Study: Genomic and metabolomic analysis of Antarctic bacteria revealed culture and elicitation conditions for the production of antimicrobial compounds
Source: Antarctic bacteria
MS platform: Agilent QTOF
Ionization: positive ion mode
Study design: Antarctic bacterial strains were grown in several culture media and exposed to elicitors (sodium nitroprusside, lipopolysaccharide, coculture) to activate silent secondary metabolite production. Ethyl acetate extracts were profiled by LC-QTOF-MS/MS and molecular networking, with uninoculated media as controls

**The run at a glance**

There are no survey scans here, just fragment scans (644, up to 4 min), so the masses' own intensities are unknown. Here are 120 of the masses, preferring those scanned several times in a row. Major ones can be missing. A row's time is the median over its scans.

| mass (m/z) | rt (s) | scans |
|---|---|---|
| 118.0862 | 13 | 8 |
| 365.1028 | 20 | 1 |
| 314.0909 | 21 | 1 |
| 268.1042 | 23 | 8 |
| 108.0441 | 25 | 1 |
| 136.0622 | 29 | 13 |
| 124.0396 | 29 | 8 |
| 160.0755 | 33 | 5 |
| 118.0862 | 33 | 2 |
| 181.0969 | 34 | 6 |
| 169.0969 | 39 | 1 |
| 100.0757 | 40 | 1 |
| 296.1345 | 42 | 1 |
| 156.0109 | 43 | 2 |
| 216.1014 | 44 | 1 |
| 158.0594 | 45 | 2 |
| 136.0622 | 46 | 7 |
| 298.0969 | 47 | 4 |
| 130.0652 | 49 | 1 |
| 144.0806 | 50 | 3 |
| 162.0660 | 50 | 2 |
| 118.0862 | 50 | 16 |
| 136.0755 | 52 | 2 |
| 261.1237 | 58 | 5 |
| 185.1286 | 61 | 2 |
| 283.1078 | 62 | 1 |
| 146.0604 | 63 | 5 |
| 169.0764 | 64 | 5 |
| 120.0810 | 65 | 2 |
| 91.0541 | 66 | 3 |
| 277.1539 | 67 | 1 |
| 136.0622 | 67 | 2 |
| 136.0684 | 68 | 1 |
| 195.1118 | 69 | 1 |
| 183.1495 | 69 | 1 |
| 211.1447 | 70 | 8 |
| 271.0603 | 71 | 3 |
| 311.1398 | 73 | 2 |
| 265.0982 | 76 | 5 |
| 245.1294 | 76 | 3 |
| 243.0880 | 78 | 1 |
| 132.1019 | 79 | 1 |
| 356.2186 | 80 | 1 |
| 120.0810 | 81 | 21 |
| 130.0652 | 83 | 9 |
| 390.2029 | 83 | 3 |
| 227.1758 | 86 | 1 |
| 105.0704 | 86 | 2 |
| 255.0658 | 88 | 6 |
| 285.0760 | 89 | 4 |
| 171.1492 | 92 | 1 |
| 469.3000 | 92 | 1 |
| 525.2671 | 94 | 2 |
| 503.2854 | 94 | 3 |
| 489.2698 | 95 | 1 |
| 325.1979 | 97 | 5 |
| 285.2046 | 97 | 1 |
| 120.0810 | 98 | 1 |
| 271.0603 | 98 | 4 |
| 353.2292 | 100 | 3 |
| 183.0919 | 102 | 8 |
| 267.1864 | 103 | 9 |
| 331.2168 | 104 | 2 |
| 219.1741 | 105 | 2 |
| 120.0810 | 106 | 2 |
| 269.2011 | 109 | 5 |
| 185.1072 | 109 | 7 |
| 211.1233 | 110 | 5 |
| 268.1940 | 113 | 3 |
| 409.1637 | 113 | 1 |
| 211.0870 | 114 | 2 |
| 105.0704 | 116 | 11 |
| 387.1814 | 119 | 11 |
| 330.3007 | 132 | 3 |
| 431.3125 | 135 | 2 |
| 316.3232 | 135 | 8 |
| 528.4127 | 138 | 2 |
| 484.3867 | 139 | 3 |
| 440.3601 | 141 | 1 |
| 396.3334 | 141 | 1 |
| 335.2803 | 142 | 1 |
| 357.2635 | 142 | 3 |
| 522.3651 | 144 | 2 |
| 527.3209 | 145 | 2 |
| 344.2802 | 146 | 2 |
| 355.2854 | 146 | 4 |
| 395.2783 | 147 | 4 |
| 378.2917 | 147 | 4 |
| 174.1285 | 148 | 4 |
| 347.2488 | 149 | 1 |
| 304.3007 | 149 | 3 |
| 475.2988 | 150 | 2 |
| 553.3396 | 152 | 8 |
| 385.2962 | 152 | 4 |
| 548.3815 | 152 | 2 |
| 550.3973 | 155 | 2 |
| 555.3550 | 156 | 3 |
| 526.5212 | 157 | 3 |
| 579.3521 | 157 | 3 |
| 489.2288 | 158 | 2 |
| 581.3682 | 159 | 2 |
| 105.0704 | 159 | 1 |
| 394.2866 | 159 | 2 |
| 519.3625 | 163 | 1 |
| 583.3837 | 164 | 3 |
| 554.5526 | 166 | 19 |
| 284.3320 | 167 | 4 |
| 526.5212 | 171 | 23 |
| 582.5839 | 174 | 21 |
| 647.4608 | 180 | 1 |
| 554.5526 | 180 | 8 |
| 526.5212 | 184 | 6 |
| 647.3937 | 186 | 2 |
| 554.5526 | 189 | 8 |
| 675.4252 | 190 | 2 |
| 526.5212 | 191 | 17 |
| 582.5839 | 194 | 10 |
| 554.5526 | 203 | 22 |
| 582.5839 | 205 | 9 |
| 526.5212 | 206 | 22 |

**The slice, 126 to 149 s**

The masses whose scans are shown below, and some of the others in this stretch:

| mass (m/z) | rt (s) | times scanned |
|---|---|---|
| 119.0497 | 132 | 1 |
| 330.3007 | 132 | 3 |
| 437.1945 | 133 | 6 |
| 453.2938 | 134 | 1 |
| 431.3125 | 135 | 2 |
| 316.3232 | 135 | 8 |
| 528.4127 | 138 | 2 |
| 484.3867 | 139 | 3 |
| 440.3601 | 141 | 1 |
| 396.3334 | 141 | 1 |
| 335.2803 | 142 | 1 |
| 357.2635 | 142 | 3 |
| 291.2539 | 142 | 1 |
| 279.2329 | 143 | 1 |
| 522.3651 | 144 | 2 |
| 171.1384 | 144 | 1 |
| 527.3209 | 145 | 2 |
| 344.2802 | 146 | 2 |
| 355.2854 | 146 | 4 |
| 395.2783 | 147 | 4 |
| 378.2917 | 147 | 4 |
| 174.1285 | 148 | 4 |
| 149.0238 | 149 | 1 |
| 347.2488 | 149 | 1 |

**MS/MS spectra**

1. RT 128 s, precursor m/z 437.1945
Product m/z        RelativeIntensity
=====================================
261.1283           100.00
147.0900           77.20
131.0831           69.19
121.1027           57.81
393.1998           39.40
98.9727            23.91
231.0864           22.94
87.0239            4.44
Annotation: Tentative composition C24H30NaO6+. This scan alone may not settle the call.
Structure candidates for C24H30O6 [M+Na]+, most likely first: Eplerenone, COC(=O)C1CC2=CC(=O)CCC2(C)C23OC2CC2(C)C(CCC24CCC(=O)O4)C13 0.18 | none of these 0.82
Annotated peaks: 231.0864 C10H15O6+ | 393.1998 C23H30NaO4+ (loss of CO2)

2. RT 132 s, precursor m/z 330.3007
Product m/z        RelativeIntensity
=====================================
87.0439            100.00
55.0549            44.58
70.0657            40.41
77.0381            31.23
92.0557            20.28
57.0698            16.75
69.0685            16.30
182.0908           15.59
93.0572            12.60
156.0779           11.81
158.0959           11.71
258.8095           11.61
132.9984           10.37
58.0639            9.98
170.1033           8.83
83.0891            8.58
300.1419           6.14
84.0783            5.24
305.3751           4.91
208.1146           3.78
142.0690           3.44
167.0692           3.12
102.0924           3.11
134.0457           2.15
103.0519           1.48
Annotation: Tentative composition C19H40NO3+.
Annotated peaks: 55.0549 C4H7+ | 57.0698 C4H9+ | 69.0685 C5H9+ | 77.0381 C6H5+ | 87.0439 C4H7O2+

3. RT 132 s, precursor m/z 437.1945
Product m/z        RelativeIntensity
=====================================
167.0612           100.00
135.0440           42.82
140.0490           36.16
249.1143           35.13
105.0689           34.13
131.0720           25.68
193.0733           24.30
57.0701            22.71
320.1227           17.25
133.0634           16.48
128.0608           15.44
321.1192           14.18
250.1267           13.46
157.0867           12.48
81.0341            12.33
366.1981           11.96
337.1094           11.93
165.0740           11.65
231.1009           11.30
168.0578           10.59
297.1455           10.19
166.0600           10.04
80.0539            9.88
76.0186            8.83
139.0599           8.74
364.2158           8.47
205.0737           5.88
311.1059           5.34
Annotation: Tentative composition C24H30NaO6+. This scan alone may not settle the call.

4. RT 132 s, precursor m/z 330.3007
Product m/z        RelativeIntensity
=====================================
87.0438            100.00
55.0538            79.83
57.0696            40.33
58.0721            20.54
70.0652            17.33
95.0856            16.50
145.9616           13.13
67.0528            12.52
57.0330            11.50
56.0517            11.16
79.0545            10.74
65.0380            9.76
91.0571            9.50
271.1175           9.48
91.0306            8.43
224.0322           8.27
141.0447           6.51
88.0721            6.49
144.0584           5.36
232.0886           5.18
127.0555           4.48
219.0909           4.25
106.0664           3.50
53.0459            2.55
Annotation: Composition C19H40NO3+; not identified further. This scan alone may not settle the call.
Structure candidates for C19H39NO3 [M+H]+, most likely first: Penaresidin A, CCC(C)C(O)CCCCCCCCCCC1NC(CO)C1O 0.08 | CCC(C)CC(O)CCCCCCCCCC1NC(CO)C1O 0.06 | Penaresidin B, CC(C)CC(O)CCCCCCCCCCC1NC(CO)C1O 0.05 | none of these 0.81
Annotated peaks: 55.0538 C4H7+ | 57.0330 C3H5O+ | 57.0696 C4H9+ | 65.0380 C5H5+ | 67.0528 C5H7+ | 70.0652 C4H8N+ | 79.0545 C6H7+ | 87.0438 C4H7O2+ | 95.0856 C7H11+

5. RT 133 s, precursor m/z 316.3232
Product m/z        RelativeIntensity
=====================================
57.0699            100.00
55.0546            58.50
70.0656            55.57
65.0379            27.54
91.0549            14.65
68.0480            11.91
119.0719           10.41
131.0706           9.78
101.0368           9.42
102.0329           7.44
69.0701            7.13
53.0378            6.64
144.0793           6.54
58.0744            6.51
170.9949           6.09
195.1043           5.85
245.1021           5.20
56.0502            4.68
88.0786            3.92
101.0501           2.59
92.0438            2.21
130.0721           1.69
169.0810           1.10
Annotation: Likely formula C19H41NO2 ([M+H]+, ion C19H42NO2+).
Annotated peaks: 53.0378 C4H5+ | 55.0546 C4H7+ | 56.0502 C3H6N+ | 57.0699 C4H9+ | 65.0379 C5H5+ | 68.0480 C4H6N+ | 69.0701 C5H9+ | 70.0656 C4H8N+

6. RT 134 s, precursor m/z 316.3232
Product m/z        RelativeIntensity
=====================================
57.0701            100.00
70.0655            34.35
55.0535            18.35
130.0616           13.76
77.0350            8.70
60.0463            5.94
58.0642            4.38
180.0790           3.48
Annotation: [M+H]+ of C19H41NO2; a weak lead is 2-[2-hydroxyethyl(pentadecyl)amino]ethanol, CCCCCCCCCCCCCCCN(CCO)CCO or something close to it. Likely class: Organonitrogen compounds.
Annotated peaks: 55.0535 C4H7+ | 57.0701 C4H9+ | 58.0642 C3H8N+ | 70.0655 C4H8N+

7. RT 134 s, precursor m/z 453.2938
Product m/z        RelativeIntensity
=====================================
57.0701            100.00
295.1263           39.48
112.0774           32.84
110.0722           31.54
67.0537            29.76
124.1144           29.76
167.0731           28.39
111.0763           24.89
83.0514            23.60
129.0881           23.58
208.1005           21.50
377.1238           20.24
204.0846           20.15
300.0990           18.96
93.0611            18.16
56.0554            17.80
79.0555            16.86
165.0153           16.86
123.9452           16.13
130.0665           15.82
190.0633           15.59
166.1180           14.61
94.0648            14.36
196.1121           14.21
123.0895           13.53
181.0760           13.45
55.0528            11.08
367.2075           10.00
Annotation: Tentative composition C27H42NaO4+. This ion alone may not settle the call. Some main peaks are unassigned, so the spectrum may be mixed.

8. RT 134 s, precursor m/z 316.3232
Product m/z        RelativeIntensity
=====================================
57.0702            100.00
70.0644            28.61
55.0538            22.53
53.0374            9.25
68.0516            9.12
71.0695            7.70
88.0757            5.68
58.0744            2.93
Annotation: [M+H]+ of C19H41NO2; a weak lead is 2-[2-hydroxyethyl(pentadecyl)amino]ethanol, CCCCCCCCCCCCCCCN(CCO)CCO or something close to it. Likely class: Organonitrogen compounds.
Annotated peaks: 53.0374 C4H5+ | 55.0538 C4H7+ | 57.0702 C4H9+ | 70.0644 C4H8N+ | 88.0757 C4H10NO+

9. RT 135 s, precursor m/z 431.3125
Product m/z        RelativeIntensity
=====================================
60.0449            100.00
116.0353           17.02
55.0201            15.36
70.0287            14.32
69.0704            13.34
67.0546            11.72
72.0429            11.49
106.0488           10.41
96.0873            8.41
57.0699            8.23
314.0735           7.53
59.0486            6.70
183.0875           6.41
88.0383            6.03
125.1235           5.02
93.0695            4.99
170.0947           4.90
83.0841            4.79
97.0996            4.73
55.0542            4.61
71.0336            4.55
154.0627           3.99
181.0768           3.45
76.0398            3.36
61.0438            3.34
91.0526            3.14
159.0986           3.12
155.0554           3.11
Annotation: Tentative composition C22H43N2O6+.
Annotated peaks: 55.0542 C4H7+ | 57.0699 C4H9+ | 59.0486 C3H7O+ | 60.0449 C2H6NO+ | 67.0546 C5H7+ | 69.0704 C5H9+ | 70.0287 C3H4NO+ | 72.0429 C3H6NO+ | 83.0841 C6H11+ | 88.0383 C3H6NO2+ | 93.0695 C7H9+ | 97.0996 C7H13+ | 106.0488 C3H8NO3+ | 116.0353 C4H6NO3+ | 170.0947 C12H12N+

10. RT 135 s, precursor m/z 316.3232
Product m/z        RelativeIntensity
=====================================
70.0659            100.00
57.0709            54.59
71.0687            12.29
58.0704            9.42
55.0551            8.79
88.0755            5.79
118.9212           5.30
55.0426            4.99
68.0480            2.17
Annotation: [M+H]+ of C19H41NO2; a weak lead is 2-[2-hydroxyethyl(pentadecyl)amino]ethanol, CCCCCCCCCCCCCCCN(CCO)CCO or something close to it. Likely class: Organonitrogen compounds.
Annotated peaks: 55.0551 C4H7+ | 57.0709 C4H9+ | 70.0659 C4H8N+ | 88.0755 C4H10NO+

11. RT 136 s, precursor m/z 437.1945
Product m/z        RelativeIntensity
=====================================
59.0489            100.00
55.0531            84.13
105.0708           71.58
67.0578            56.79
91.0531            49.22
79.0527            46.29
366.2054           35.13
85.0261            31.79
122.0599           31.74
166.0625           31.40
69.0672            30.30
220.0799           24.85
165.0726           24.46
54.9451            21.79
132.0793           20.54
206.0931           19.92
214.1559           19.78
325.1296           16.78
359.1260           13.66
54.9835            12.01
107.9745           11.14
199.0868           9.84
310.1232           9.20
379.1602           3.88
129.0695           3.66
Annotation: Tentative composition C24H30NaO6+. This scan alone may not settle the call.
Structure candidates for C24H30O6 [M+Na]+, most likely first: Eplerenone, COC(=O)C1CC2=CC(=O)CCC2(C)C23OC2CC2(C)C(CCC24CCC(=O)O4)C13 0.18 | none of these 0.82
Annotated peaks: 55.0531 C4H7+ | 59.0489 C3H7O+ | 85.0261 C2H6NaO2+ | 105.0708 C8H9+

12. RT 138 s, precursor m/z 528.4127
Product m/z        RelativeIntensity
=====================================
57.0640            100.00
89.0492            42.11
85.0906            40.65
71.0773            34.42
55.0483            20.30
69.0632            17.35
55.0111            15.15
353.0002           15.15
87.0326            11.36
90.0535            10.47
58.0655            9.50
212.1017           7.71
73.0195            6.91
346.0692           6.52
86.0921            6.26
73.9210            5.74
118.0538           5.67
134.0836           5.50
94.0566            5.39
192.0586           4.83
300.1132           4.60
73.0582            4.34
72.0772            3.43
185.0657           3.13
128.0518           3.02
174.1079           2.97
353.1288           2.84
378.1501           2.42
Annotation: Tentative composition C26H58NO9+. This scan alone may not settle the call. Some main peaks are unassigned, so the spectrum may be mixed.

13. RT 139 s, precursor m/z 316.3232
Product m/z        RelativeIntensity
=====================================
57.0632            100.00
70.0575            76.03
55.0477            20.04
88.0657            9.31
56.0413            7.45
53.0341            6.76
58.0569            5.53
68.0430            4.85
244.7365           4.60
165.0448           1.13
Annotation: Tentative composition C19H42NO2+. This scan alone may not settle the call. Some main peaks are unassigned, so the spectrum may be mixed.

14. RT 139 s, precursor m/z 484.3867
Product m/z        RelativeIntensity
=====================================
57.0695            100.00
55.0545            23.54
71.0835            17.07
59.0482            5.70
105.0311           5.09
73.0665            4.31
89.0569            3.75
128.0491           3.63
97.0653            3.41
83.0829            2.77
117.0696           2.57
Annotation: Likely formula C24H50O8 ([M+NH4]+, ion C24H54NO8+). Likely class: Organooxygen compounds.
Structure candidates for C24H50O8 [M+NH4]+, most likely first: CCCCCCCCCCOCCOCCOCCOCCOCCOCCOCCO 0.50 | CC(C)CCCCCCCOCCOCCOCCOCCOCCOCCOCCO 0.05 | CCCCCCCCOCCOCCOCCOCCOCCOCCOCCOCC 0.04 | none of these 0.41
Annotated peaks: 55.0545 C4H7+ | 57.0695 C4H9+ | 59.0482 C3H7O+

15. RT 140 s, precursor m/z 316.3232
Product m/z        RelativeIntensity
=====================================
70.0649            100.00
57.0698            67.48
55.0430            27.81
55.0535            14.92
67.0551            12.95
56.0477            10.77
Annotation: [M+H]+ of C19H41NO2; a weak lead is 2-[2-hydroxyethyl(pentadecyl)amino]ethanol, CCCCCCCCCCCCCCCN(CCO)CCO or something close to it. Likely class: Organonitrogen compounds.
Annotated peaks: 55.0535 C4H7+ | 57.0698 C4H9+ | 67.0551 C5H7+ | 70.0649 C4H8N+

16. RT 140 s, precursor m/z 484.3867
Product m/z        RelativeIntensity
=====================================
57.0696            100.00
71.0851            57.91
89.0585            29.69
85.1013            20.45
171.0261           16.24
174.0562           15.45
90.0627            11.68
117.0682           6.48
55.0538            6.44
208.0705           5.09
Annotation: Likely formula C24H50O8 ([M+NH4]+, ion C24H54NO8+). Likely class: Organooxygen compounds.
Structure candidates for C24H50O8 [M+NH4]+, most likely first: CCCCCCCCCCOCCOCCOCCOCCOCCOCCOCCO 0.50 | CC(C)CCCCCCCOCCOCCOCCOCCOCCOCCOCCO 0.05 | CCCCCCCCOCCOCCOCCOCCOCCOCCOCCOCC 0.04 | none of these 0.41
Annotated peaks: 55.0538 C4H7+ | 57.0696 C4H9+ | 71.0851 C5H11+ | 85.1013 C6H13+ | 89.0585 C4H9O2+ | 117.0682 C9H9+

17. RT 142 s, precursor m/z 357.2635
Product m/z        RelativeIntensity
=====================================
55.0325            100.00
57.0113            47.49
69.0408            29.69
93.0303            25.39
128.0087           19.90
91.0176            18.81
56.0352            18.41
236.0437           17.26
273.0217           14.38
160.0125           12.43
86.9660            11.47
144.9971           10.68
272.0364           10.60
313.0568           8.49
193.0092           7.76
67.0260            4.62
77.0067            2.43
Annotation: Composition C20H37O5+; not identified further. This scan alone may not settle the call. Some main peaks are unassigned, so the spectrum may be mixed.

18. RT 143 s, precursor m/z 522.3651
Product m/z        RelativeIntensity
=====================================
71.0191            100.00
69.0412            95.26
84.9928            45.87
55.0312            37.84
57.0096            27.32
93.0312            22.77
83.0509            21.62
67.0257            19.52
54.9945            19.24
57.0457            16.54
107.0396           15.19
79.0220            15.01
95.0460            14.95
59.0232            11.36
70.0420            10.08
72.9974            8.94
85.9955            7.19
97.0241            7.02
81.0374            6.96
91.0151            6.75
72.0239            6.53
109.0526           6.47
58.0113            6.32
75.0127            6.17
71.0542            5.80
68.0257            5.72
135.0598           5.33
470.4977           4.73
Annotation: Composition C26H52NO9+; not identified further. This scan alone may not settle the call. Some main peaks are unassigned, so the spectrum may be mixed.

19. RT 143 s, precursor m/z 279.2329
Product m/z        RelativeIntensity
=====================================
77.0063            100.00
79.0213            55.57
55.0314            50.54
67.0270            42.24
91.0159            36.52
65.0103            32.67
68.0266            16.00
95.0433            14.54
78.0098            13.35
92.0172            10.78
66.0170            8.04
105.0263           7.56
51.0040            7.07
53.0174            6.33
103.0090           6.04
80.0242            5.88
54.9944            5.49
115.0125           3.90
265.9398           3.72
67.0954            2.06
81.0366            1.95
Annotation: Tentative composition C18H31O2+. This scan alone may not settle the call. Some main peaks are unassigned, so the spectrum may be mixed.

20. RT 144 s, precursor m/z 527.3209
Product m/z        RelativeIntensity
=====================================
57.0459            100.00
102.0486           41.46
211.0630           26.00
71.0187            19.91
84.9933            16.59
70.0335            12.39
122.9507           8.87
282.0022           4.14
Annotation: Composition C26H48NaO9+; not identified further. This ion alone may not settle the call. Some main peaks are unassigned, so the spectrum may be mixed.

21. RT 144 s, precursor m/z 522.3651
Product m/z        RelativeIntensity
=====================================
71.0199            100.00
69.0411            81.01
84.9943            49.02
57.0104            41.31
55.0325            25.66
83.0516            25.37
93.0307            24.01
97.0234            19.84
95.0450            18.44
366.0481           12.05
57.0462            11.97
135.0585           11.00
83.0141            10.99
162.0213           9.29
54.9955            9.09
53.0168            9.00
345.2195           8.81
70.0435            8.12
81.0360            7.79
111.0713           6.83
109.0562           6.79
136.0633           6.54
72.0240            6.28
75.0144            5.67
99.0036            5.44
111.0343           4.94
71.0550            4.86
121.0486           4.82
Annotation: Tentative composition C26H52NO9+. This scan alone may not settle the call. Some main peaks are unassigned, so the spectrum may be mixed.

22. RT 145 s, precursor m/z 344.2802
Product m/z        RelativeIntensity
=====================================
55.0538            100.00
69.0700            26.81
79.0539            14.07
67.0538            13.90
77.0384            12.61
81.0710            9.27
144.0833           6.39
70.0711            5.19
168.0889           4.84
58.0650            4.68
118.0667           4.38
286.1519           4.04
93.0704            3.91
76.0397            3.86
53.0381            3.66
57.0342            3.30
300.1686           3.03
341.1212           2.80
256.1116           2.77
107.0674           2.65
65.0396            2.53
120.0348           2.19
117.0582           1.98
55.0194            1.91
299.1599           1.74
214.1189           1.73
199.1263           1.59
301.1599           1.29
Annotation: Tentative composition C19H38NO4+.
Annotated peaks: 55.0538 C4H7+ | 58.0650 C3H8N+ | 67.0538 C5H7+ | 69.0700 C5H9+ | 77.0384 C6H5+ | 79.0539 C6H7+ | 81.0710 C6H9+

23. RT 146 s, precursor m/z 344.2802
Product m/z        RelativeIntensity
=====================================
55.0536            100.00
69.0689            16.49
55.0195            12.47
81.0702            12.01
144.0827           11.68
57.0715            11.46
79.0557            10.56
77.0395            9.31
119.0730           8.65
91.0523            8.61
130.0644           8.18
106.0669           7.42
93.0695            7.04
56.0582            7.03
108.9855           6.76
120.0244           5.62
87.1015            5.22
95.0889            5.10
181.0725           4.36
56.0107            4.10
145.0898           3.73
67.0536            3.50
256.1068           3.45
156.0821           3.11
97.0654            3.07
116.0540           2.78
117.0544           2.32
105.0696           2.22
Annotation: Tentative composition C19H38NO4+.
Annotated peaks: 55.0536 C4H7+ | 69.0689 C5H9+ | 77.0395 C6H5+ | 81.0702 C6H9+ | 91.0523 C7H7+ | 93.0695 C7H9+ | 130.0644 C9H8N+

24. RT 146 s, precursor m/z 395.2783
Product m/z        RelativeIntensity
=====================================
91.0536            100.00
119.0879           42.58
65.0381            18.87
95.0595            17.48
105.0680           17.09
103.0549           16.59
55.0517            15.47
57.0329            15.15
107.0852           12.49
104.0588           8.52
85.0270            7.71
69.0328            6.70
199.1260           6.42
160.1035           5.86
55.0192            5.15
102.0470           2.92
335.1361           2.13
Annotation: Tentative composition C23H39O5+. This scan alone may not settle the call.
Structure candidates for C23H38O5 [M+H]+, most likely first: Gemeprost, CCCCC(C)(C)C(O)C=CC1C(O)CC(=O)C1CCCCC=CC(=O)OC 0.26 | none of these 0.74
Annotated peaks: 55.0192 C3H3O+ | 57.0329 C3H5O+ | 65.0381 C5H5+ | 69.0328 C4H5O+ | 85.0270 C4H5O2+ | 91.0536 C7H7+ | 103.0549 C8H7+ | 105.0680 C8H9+ | 107.0852 C8H11+

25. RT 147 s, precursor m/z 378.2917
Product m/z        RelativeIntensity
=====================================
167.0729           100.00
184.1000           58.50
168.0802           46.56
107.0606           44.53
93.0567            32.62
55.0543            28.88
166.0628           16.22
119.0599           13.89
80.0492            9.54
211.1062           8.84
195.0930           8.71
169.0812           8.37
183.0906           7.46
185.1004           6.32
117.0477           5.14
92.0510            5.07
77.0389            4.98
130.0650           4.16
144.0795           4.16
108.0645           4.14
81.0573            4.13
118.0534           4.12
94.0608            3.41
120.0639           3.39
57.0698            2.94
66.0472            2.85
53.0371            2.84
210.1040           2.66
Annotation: Low-mass fragments fit 55.0543 C4H7+. Ranked ion formulas (unconfirmed): C22H40N3S+, score 0.08.

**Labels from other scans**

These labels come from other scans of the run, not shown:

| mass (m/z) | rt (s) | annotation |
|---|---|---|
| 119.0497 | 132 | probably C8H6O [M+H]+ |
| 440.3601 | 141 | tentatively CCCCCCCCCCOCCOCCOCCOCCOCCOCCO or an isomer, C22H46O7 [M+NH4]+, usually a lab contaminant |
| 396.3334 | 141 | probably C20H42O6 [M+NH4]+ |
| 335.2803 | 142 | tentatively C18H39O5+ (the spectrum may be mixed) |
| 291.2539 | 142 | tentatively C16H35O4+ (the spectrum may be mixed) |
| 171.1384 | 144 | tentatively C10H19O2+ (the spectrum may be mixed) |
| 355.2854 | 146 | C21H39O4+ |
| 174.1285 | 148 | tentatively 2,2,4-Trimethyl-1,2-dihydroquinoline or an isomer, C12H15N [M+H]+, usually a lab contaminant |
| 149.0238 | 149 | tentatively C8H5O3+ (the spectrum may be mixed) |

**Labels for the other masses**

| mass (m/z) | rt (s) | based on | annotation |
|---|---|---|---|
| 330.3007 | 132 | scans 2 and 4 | tentatively C19H40NO3+ |
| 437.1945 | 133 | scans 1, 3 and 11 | tentatively C24H30NaO6+ |
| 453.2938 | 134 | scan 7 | tentatively C27H42NaO4+ (the spectrum may be mixed) |
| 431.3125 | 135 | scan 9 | tentatively C22H43N2O6+ |
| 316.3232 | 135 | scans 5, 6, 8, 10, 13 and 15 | tentatively 2-[2-hydroxyethyl(pentadecyl)amino]ethanol or an isomer, C19H41NO2 [M+H]+, usually a lab contaminant |
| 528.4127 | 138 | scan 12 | tentatively C26H58NO9+ (the spectrum may be mixed) |
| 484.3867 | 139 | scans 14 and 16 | probably C24H50O8 [M+NH4]+ |
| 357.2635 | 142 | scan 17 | probably C20H37O5+ (the spectrum may be mixed) |
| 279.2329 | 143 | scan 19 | tentatively C18H31O2+ (the spectrum may be mixed) |
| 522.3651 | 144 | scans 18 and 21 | probably C26H52NO9+ (the spectrum may be mixed) |
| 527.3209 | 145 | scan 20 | probably C26H48NaO9+ (the spectrum may be mixed) |
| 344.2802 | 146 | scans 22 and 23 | tentatively C19H38NO4+ |
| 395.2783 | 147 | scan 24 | tentatively C23H39O5+ |
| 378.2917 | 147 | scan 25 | no label |
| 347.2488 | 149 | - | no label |